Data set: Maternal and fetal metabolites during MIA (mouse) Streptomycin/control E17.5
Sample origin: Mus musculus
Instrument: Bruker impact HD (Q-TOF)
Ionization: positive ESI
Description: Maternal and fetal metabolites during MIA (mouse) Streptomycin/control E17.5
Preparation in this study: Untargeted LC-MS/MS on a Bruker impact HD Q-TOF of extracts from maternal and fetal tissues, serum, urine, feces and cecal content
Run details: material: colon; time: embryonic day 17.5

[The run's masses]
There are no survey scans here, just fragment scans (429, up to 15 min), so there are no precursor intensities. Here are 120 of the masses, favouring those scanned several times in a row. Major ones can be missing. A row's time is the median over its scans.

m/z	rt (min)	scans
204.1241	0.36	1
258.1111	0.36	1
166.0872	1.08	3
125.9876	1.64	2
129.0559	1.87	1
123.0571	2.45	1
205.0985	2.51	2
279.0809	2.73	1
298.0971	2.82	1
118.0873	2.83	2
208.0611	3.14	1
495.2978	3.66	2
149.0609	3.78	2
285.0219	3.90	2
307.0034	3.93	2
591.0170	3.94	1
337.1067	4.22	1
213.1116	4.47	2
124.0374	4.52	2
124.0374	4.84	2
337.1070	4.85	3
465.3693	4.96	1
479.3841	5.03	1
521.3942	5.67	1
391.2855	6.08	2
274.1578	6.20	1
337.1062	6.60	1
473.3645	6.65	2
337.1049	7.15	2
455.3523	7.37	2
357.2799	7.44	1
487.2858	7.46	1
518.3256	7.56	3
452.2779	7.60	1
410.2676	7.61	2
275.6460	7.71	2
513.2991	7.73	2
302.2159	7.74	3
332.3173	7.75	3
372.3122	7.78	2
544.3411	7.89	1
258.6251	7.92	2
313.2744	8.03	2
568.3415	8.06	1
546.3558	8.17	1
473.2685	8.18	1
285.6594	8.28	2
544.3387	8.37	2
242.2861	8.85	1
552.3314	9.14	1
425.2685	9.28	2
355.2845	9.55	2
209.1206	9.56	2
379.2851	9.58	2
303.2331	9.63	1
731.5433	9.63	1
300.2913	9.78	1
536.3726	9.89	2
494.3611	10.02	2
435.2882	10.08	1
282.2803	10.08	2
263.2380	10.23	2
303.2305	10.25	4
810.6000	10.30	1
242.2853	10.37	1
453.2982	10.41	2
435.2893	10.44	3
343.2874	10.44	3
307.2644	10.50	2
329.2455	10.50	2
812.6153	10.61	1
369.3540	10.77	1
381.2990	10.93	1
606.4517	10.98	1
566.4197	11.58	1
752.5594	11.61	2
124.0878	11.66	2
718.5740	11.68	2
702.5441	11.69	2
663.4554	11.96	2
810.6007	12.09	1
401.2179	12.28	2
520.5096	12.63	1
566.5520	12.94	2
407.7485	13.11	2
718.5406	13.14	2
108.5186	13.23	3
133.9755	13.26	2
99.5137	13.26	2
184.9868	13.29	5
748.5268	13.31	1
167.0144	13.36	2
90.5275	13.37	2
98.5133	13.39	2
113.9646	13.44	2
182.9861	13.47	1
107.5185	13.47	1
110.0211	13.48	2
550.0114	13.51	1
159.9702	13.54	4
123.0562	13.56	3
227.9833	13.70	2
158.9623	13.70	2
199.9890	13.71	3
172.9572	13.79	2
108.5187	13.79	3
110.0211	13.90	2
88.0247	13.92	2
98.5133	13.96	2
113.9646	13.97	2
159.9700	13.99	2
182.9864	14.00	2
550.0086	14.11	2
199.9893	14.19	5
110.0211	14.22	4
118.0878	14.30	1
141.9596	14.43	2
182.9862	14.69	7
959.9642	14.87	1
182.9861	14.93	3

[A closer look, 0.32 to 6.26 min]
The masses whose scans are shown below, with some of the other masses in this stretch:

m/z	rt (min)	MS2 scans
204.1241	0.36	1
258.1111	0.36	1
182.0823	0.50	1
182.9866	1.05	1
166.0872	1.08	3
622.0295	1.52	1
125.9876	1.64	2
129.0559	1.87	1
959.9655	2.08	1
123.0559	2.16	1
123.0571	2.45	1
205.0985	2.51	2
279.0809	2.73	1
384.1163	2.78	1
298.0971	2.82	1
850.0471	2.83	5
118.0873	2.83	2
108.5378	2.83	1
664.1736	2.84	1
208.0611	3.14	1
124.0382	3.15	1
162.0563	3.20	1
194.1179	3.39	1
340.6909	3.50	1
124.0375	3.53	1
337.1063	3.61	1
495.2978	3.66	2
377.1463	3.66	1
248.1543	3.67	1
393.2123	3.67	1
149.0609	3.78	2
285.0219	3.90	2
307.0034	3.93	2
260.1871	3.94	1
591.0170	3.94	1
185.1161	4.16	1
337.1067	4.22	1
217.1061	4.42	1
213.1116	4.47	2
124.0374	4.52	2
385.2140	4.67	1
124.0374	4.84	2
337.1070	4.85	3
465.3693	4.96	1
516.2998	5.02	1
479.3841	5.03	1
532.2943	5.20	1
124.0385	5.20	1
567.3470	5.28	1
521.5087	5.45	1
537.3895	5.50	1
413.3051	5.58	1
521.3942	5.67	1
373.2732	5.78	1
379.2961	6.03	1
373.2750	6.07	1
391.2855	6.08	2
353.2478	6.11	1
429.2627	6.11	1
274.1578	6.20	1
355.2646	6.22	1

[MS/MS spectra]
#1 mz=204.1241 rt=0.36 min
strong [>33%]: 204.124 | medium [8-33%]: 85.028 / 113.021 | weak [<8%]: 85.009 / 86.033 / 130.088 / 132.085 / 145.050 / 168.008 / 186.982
Composition C9H18NO4+; not identified further. This scan alone may not settle the call.

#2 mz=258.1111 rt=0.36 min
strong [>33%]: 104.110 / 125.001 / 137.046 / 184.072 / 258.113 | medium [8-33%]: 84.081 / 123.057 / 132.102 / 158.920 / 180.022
Composition C8H21NO6P+; not identified further.

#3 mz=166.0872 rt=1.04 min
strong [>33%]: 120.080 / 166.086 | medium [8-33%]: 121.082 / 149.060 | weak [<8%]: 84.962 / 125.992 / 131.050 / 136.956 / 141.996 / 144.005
Tentative composition C9H12NO2+. This scan alone may not settle the call.
Peak formulas, by exact mass: 166.086: precursor; 149.060: C9H9O2+ loss of NH3; 131.050: C9H7O+ loss of H2O + NH3; 120.080: C8H10N+ loss of CH2O2
Possible structures (probability): Cinnamic acid, O=C(O)C=Cc1ccccc1 as [M+NH4]+ 24%; Phenylalanine, NC(Cc1ccccc1)C(=O)O as [M+H]+ 9%; something else 67%

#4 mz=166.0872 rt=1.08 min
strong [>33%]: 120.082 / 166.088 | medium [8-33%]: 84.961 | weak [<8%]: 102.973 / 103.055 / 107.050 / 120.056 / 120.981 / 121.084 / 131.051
[M+H]+ of C9H11NO2, probably Phenylalanine, NC(Cc1ccccc1)C(=O)O.
Peak formulas, by exact mass: 166.088: precursor; 131.051: C9H7O+ loss of H2O + NH3; 120.082: C8H10N+ phenylalanine immonium
Possible structures for C9H11NO2 [M+H]+ (probability): Phenylalanine, NC(Cc1ccccc1)C(=O)O 82%; something else 18%

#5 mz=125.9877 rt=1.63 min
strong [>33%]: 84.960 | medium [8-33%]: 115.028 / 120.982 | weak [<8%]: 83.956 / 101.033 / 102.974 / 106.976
Probably not a sample metabolite as such: calcium adduct ion, CaC3H4NO2+.

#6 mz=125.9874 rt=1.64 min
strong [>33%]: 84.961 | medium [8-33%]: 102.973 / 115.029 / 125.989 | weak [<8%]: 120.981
Likely inorganic or metal-containing ion.

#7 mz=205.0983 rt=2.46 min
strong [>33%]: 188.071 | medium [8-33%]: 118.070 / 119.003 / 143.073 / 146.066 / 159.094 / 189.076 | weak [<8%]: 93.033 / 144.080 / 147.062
[M+H]+ of C11H12N2O2, probably Tryptophan, NC(Cc1c[nH]c2ccccc12)C(=O)O. Class: Indoles and derivatives. This scan alone may not settle the call.
Peak formulas, by exact mass: 188.071: C11H10NO2+ loss of NH3; 159.094: C10H11N2+ tryptophan immonium; 144.080: C10H10N+ loss of CH3NO2; 93.033: C6H5O+ loss of C5H8N2O
Possible structures for C11H12N2O2 [M+H]+ (probability): Tryptophan, NC(Cc1c[nH]c2ccccc12)C(=O)O 79%; something else 21%

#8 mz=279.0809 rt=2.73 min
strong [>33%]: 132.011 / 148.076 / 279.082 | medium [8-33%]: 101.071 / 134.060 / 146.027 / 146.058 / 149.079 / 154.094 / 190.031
C13H15N2O3S+; most likely C13H14N2O3S as [M+H]+. No structure assigned. This scan alone may not settle the call.
Peak formulas, by exact mass: 279.082: precursor; 148.076: C9H10NO+ loss of C4H5NO2S; 146.027: C5H8NO2S+ loss of C8H7NO; 134.060: C8H8NO+ loss of C5H7NO2S; 132.011: C4H6NO2S+ loss of C9H9NO; 101.071: C4H9N2O+ loss of C9H6O2S
Possible structures for C13H14N2O3S [M+H]+ (probability): O=C(O)C1CSC(Cc2c[nH]c3ccc(O)cc23)N1 30%; something else 70%

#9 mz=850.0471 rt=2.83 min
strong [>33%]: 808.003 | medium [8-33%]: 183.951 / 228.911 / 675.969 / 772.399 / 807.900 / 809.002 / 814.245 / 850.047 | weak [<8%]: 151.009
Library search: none. No formula scored well. Losses from the precursor: C3H6 to 808.003.

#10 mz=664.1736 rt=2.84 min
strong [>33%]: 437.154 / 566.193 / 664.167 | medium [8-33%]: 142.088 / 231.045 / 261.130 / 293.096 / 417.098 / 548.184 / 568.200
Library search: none. No formula scored well.

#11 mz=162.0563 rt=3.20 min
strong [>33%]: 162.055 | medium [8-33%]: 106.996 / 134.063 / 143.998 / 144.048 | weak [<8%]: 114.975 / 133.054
Tentative composition C9H8NO2+. This scan alone may not settle the call.

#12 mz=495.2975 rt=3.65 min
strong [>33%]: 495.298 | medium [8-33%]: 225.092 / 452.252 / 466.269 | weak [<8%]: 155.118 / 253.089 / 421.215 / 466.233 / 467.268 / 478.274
C28H39N4O4+; most likely C28H38N4O4 as [M+H]+. No structure assigned. This scan alone may not settle the call.
Peak formulas, by exact mass: 495.298: precursor; 478.274: C28H36N3O4+ loss of NH3; 467.268: C26H35N4O4+ loss of C2H4; 466.269: C27H36N3O4+ loss of CH3N; 421.215: C25H29N2O4+ loss of C3H10N2; 253.089: C16H13O3+; 225.092: C15H13O2+; 155.118: C8H15N2O+

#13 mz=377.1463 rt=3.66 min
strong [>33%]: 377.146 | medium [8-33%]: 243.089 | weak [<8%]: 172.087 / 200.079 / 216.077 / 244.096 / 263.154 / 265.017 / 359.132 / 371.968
C17H20N4O6, [M+H]+: Riboflavin or an isomer (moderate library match). Cc1cc2nc3c(=O)[nH]c(=O)nc-3n(CC(O)C(O)C(O)CO)c2cc1C. Class: Pteridines and derivatives.
Peak formulas, by exact mass: 377.146: precursor; 172.087: C10H10N3+

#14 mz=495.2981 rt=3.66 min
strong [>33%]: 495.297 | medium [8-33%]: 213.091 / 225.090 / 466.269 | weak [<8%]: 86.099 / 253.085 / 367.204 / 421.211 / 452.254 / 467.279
C28H39N4O4+; most likely C28H38N4O4 as [M+H]+. No structure assigned. This scan alone may not settle the call.
Peak formulas, by exact mass: 495.297: precursor; 466.269: C27H36N3O4+ loss of CH3N; 452.254: C26H34N3O4+ loss of C2H5N; 421.211: C25H29N2O4+ loss of C3H10N2; 367.204: C22H27N2O3+ loss of C6H12N2O; 213.091: C14H13O2+

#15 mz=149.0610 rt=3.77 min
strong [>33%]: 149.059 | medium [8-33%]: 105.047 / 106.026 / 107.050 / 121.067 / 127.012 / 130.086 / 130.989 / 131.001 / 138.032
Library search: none. No formula scored well. Losses from the precursor: CO to 121.067, C2H2O to 107.050.

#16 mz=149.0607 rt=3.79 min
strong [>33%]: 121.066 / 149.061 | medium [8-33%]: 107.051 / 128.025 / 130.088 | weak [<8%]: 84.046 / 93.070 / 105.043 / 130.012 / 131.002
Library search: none. No formula scored well. Losses from the precursor: CO to 121.066, C2H2O to 107.051.

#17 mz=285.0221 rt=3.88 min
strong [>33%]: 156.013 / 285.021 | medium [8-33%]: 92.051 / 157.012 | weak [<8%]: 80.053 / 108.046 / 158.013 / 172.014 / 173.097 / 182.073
Tentatively Sulfaclozine, Nc1ccc(S(=O)(=O)Nc2cncc(Cl)n2)cc1 (C10H9ClN4O2S, [M+H]+). Class: Benzene and substituted derivatives.
Peak formulas, by exact mass: 285.021: precursor; 158.013: C5H5ClN3O+ loss of C5H5NOS; 156.013: C6H6NO2S+ loss of C4H4ClN3; 108.046: C6H6NO+ loss of C4H4ClN3OS; 92.051: C6H6N+ loss of C4H4ClN3O2S
Possible structures for C10H9ClN4O2S [M+H]+ (probability): Sulfaclozine, Nc1ccc(S(=O)(=O)Nc2cncc(Cl)n2)cc1 58%; Sulfachloropyridazine, Nc1ccc(S(=O)(=O)Nc2ccc(Cl)nn2)cc1 32%; sulfachlorpyrazine, Nc1ccc(S(=O)(=O)Nc2cnc(Cl)cn2)cc1 4%; something else 6%

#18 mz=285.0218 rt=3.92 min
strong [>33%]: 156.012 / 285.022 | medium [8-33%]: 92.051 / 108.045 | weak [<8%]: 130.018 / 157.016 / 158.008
[M+H]+ of C10H9ClN4O2S: Sulfachloropyridazine, Nc1ccc(S(=O)(=O)Nc2ccc(Cl)nn2)cc1, or an isomer much like it. Class: Benzene and substituted derivatives.
Peak formulas, by exact mass: 285.022: precursor; 156.012: C6H6NO2S+ loss of C4H4ClN3; 108.045: C6H6NO+ loss of C4H4ClN3OS; 92.051: C6H6N+ loss of C4H4ClN3O2S
Possible structures for C10H9ClN4O2S [M+H]+ (probability): Sulfachloropyridazine, Nc1ccc(S(=O)(=O)Nc2ccc(Cl)nn2)cc1 46%; Sulfaclozine, Nc1ccc(S(=O)(=O)Nc2cncc(Cl)n2)cc1 4%; something else 50%

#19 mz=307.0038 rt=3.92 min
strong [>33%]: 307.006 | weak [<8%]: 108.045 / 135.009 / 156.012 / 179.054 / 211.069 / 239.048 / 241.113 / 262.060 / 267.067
Comes out with scan 18, and the two masses fit one molecule, C10H9ClN4O2S, as [M+H]+ there and [M+Na]+ here. The ion is then C10H9ClN4NaO2S+.

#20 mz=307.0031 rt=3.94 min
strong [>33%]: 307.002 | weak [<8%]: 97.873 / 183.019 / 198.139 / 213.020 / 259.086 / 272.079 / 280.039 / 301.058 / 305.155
Elutes with scan 18, and together they fit one molecule, C10H9ClN4O2S, as [M+H]+ there and [M+Na]+ here. So this ion is probably C10H9ClN4NaO2S+.

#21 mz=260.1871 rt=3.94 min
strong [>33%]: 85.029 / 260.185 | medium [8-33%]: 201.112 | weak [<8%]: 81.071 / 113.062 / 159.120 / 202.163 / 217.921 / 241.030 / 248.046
Tentative composition C13H26NO4+.
Peak formulas, by exact mass: 260.185: precursor; 201.112: C10H17O4+ loss of C3H9N; 85.029: C4H5O2+ loss of C9H21NO2; 81.071: C6H9+ loss of C7H17NO4

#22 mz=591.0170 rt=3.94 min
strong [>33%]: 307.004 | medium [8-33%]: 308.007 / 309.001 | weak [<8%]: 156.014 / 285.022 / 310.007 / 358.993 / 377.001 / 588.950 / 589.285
Comes out with scan 18, and the two masses fit one molecule, C10H9ClN4O2S, as [M+H]+ there and [2M+Na]+ here. So this ion is probably C20H18Cl2N8NaO4S2+.

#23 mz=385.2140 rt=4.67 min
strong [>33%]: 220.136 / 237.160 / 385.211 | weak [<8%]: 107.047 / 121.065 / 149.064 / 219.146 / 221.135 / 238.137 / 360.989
Tentative composition C22H29N2O4+. This scan alone may not settle the call.
Peak formulas, by exact mass: 385.211: precursor; 237.160: C13H21N2O2+ loss of C9H8O2; 221.135: C17H17+ loss of C5H12N2O4; 121.065: C8H9O+; 107.047: C2H7N2O3+

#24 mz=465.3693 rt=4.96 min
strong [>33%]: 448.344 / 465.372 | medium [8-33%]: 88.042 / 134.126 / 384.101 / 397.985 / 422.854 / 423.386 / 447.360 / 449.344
Tentative composition C27H49N2O4+.

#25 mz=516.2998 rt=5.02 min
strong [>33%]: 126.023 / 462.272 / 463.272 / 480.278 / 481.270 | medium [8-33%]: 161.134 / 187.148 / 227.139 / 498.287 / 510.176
Composition C26H46NO7S+; not identified further. Class: Steroids and steroid derivatives.
Peak formulas, by exact mass: 498.287: C26H44NO6S+ loss of H2O; 480.278: C26H42NO5S+ loss of 2 H2O; 463.272: C23H43O7S+ loss of C3H3N; 462.272: C26H40NO4S+ loss of 3 H2O; 187.148: C14H19+; 161.134: C12H17+; 126.023: C2H8NO3S+
Possible structures for C26H45NO7S [M+H]+ (probability): taurohyocholic acid, CC(CCC(=O)NCCS(=O)(=O)O)C1CCC2C3C(O)C(O)C4CC(O)CCC4(C)C3CCC12C 10%; something else 90%

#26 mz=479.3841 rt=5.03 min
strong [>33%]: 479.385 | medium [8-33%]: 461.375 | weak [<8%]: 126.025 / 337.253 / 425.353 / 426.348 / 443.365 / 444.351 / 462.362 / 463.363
C28H51N2O4+; most likely C28H50N2O4 as [M+H]+. No structure assigned. Class: Steroids and steroid derivatives.
Peak formulas, by exact mass: 479.385: precursor; 462.362: C28H48NO4+ loss of NH3; 461.375: C28H49N2O3+ loss of H2O; 444.351: C28H46NO3+ loss of H2O + NH3; 443.365: C28H47N2O2+ loss of 2 H2O; 425.353: C28H45N2O+ loss of 3 H2O; 337.253: C19H33N2O3+ loss of C9H18O
Possible structures for C28H50N2O4 [M+H]+ (probability): CC(CCC(=O)NCCCCN)C1CCC2C3C(O)C(O)C4CC(O)CCC4(C)C3CCC12C (in silico) 18%; something else 82%

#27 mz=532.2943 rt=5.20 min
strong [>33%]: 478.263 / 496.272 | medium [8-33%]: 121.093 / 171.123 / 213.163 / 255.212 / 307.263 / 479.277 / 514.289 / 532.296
Tentative composition C26H46NO8S+.
Peak formulas, by exact mass: 532.296: precursor; 514.289: C26H44NO7S+ loss of H2O; 496.272: C26H42NO6S+ loss of 2 H2O; 478.263: C26H40NO5S+ loss of 3 H2O; 307.263: C20H35O2+; 255.212: C19H27+; 213.163: C16H21+
Possible structures for C26H45NO8S [M+H]+ (probability): CC(CCC(=O)NCCS(=O)(=O)O)C1CCC2C3C(O)CC4C(O)C(O)CCC4(C)C3CC(O)C12C 15%; CC(CC(O)C(=O)NCCS(=O)(=O)O)C1CCC2C3C(O)CC4CC(O)CCC4(C)C3CC(O)C12C 12%; CCC12CCC(O)CC1C(O)C(O)C1C3CCC(C(C)CCC(=O)NCCS(=O)(=O)O)C3C(O)CC12 11%; CC(CC(O)C(=O)NCCS(=O)(=O)O)C1CC(O)C2C3C(O)CC4CC(O)CCC4(C)C3CCC12C 4%; something else 58%

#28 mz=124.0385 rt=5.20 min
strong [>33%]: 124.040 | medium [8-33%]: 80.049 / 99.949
Tentative composition C6H6NO2+. This scan alone may not settle the call.

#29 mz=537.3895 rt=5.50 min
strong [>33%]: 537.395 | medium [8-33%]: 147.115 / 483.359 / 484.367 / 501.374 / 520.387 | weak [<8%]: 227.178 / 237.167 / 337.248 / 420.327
C30H53N2O6+; most likely C30H52N2O6 as [M+H]+. No structure assigned. Class: Steroids and steroid derivatives.
Peak formulas, by exact mass: 537.395: precursor; 501.374: C30H49N2O4+ loss of 2 H2O; 484.367: C27H50NO6+ loss of C3H3N; 483.359: C30H47N2O3+ loss of 3 H2O; 420.327: C29H42NO+; 227.178: C12H23N2O2+; 147.115: C6H15N2O2+

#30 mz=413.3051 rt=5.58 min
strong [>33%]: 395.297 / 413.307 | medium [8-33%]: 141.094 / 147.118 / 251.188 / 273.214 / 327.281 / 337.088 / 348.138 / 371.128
Tentative composition C27H41O3+. Some main peaks are unassigned, so the spectrum may be mixed.

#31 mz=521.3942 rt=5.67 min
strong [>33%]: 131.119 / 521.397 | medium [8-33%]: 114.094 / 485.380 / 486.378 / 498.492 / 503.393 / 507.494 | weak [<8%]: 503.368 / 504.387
Composition C30H53N2O5+; not identified further.

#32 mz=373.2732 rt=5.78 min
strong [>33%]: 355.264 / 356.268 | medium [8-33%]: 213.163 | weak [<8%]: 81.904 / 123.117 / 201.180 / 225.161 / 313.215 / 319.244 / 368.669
C24H37O3+; most likely C24H36O3 as [M+H]+. No structure assigned.
Peak formulas, by exact mass: 355.264: C24H35O2+ loss of H2O; 319.244: C24H31+ loss of 3 H2O; 313.215: C21H29O2+ loss of C3H8O; 123.117: C9H15+

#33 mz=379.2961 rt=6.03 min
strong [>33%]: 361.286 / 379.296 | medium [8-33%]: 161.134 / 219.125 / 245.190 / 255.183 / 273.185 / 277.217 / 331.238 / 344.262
C22H39N2O3+; most likely C22H38N2O3 as [M+H]+. No structure assigned. This scan alone may not settle the call.
Peak formulas, by exact mass: 379.296: precursor; 361.286: C22H37N2O2+ loss of H2O; 344.262: C22H34NO2+ loss of H2O + NH3; 331.238: C20H31N2O2+; 277.217: C18H29O2+ loss of C4H10N2O; 245.190: C17H25O+ loss of C5H14N2O2; 161.134: C12H17+

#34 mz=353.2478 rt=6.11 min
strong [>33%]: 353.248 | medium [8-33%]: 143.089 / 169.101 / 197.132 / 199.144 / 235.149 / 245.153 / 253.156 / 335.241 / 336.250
Tentative composition C24H33O2+.

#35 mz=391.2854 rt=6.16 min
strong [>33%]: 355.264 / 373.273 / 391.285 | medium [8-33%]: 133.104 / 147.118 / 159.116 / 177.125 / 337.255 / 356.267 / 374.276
Composition C24H39O4+; not identified further. Class: Steroids and steroid derivatives.
Peak formulas, by exact mass: 391.285: precursor; 373.273: C24H37O3+ loss of H2O; 355.264: C24H35O2+ loss of 2 H2O; 337.255: C24H33O+ loss of 3 H2O; 147.118: C11H15+

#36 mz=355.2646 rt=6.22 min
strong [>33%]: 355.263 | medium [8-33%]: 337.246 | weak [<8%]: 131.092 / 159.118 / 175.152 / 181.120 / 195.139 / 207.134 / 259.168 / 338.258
Tentative composition C24H35O2+. This scan alone may not settle the call.

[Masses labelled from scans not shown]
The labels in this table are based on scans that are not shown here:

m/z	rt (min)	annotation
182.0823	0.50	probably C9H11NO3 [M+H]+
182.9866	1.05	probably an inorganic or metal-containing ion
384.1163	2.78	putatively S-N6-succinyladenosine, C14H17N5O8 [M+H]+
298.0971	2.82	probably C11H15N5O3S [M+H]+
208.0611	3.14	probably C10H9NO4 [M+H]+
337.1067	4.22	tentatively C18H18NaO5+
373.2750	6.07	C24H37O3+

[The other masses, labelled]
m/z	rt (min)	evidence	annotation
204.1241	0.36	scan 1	probably C9H18NO4+
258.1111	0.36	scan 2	probably C8H21NO6P+
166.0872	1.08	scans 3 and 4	likely Phenylalanine, C9H11NO2 [M+H]+
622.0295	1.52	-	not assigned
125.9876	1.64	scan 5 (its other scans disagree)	probably a calcium adduct ion
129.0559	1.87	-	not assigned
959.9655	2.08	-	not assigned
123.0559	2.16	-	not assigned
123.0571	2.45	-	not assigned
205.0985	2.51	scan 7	likely Tryptophan, C11H12N2O2 [M+H]+
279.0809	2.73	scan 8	probably C13H14N2O3S [M+H]+
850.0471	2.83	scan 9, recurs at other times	not assigned (perhaps background, or a peak's tail)
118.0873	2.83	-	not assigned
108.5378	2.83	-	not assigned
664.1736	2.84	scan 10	not assigned
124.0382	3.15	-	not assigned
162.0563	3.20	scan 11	tentatively C9H8NO2+
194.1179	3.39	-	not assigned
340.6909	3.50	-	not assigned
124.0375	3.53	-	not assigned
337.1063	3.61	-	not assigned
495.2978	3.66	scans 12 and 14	probably C28H38N4O4 [M+H]+
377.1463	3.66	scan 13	tentatively Riboflavin or an isomer, C17H20N4O6 [M+H]+
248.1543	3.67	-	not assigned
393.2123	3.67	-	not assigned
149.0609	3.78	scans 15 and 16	not assigned
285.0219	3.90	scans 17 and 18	Sulfachloropyridazine or an isomer, C10H9ClN4O2S [M+H]+, often an added standard
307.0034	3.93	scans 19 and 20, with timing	probably [M+Na]+ of the molecule that gives 285.0219 (Sulfachloropyridazine or an isomer), often an added standard
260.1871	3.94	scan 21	tentatively C13H26NO4+
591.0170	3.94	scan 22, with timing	probably [2M+Na]+ of the molecule that gives 285.0219 (Sulfachloropyridazine or an isomer), often an added standard
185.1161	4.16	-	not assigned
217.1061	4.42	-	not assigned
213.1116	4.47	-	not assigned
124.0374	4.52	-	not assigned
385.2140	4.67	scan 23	tentatively C22H29N2O4+
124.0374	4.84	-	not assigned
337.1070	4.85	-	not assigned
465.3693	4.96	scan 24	tentatively C27H49N2O4+
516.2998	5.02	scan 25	C26H46NO7S+
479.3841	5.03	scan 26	probably C28H50N2O4 [M+H]+
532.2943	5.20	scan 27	tentatively C26H46NO8S+
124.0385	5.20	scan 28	tentatively C6H6NO2+
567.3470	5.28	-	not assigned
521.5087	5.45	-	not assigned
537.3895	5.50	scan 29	probably C30H52N2O6 [M+H]+
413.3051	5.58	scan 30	tentatively C27H41O3+ (the spectrum may be mixed)
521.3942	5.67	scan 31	probably C30H53N2O5+
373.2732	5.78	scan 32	probably C24H36O3 [M+H]+
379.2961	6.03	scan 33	probably C22H38N2O3 [M+H]+
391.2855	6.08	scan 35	C24H39O4+
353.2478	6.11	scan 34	tentatively C24H33O2+
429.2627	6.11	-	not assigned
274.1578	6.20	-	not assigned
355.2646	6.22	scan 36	tentatively C24H35O2+

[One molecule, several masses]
- At 3.90 min, 3 masses probably come from one molecule, Sulfachloropyridazine or an isomer (C10H9ClN4O2S), often an added standard: 285.0219 [M+H]+, 307.0034 [M+Na]+ and 591.0170 [2M+Na]+.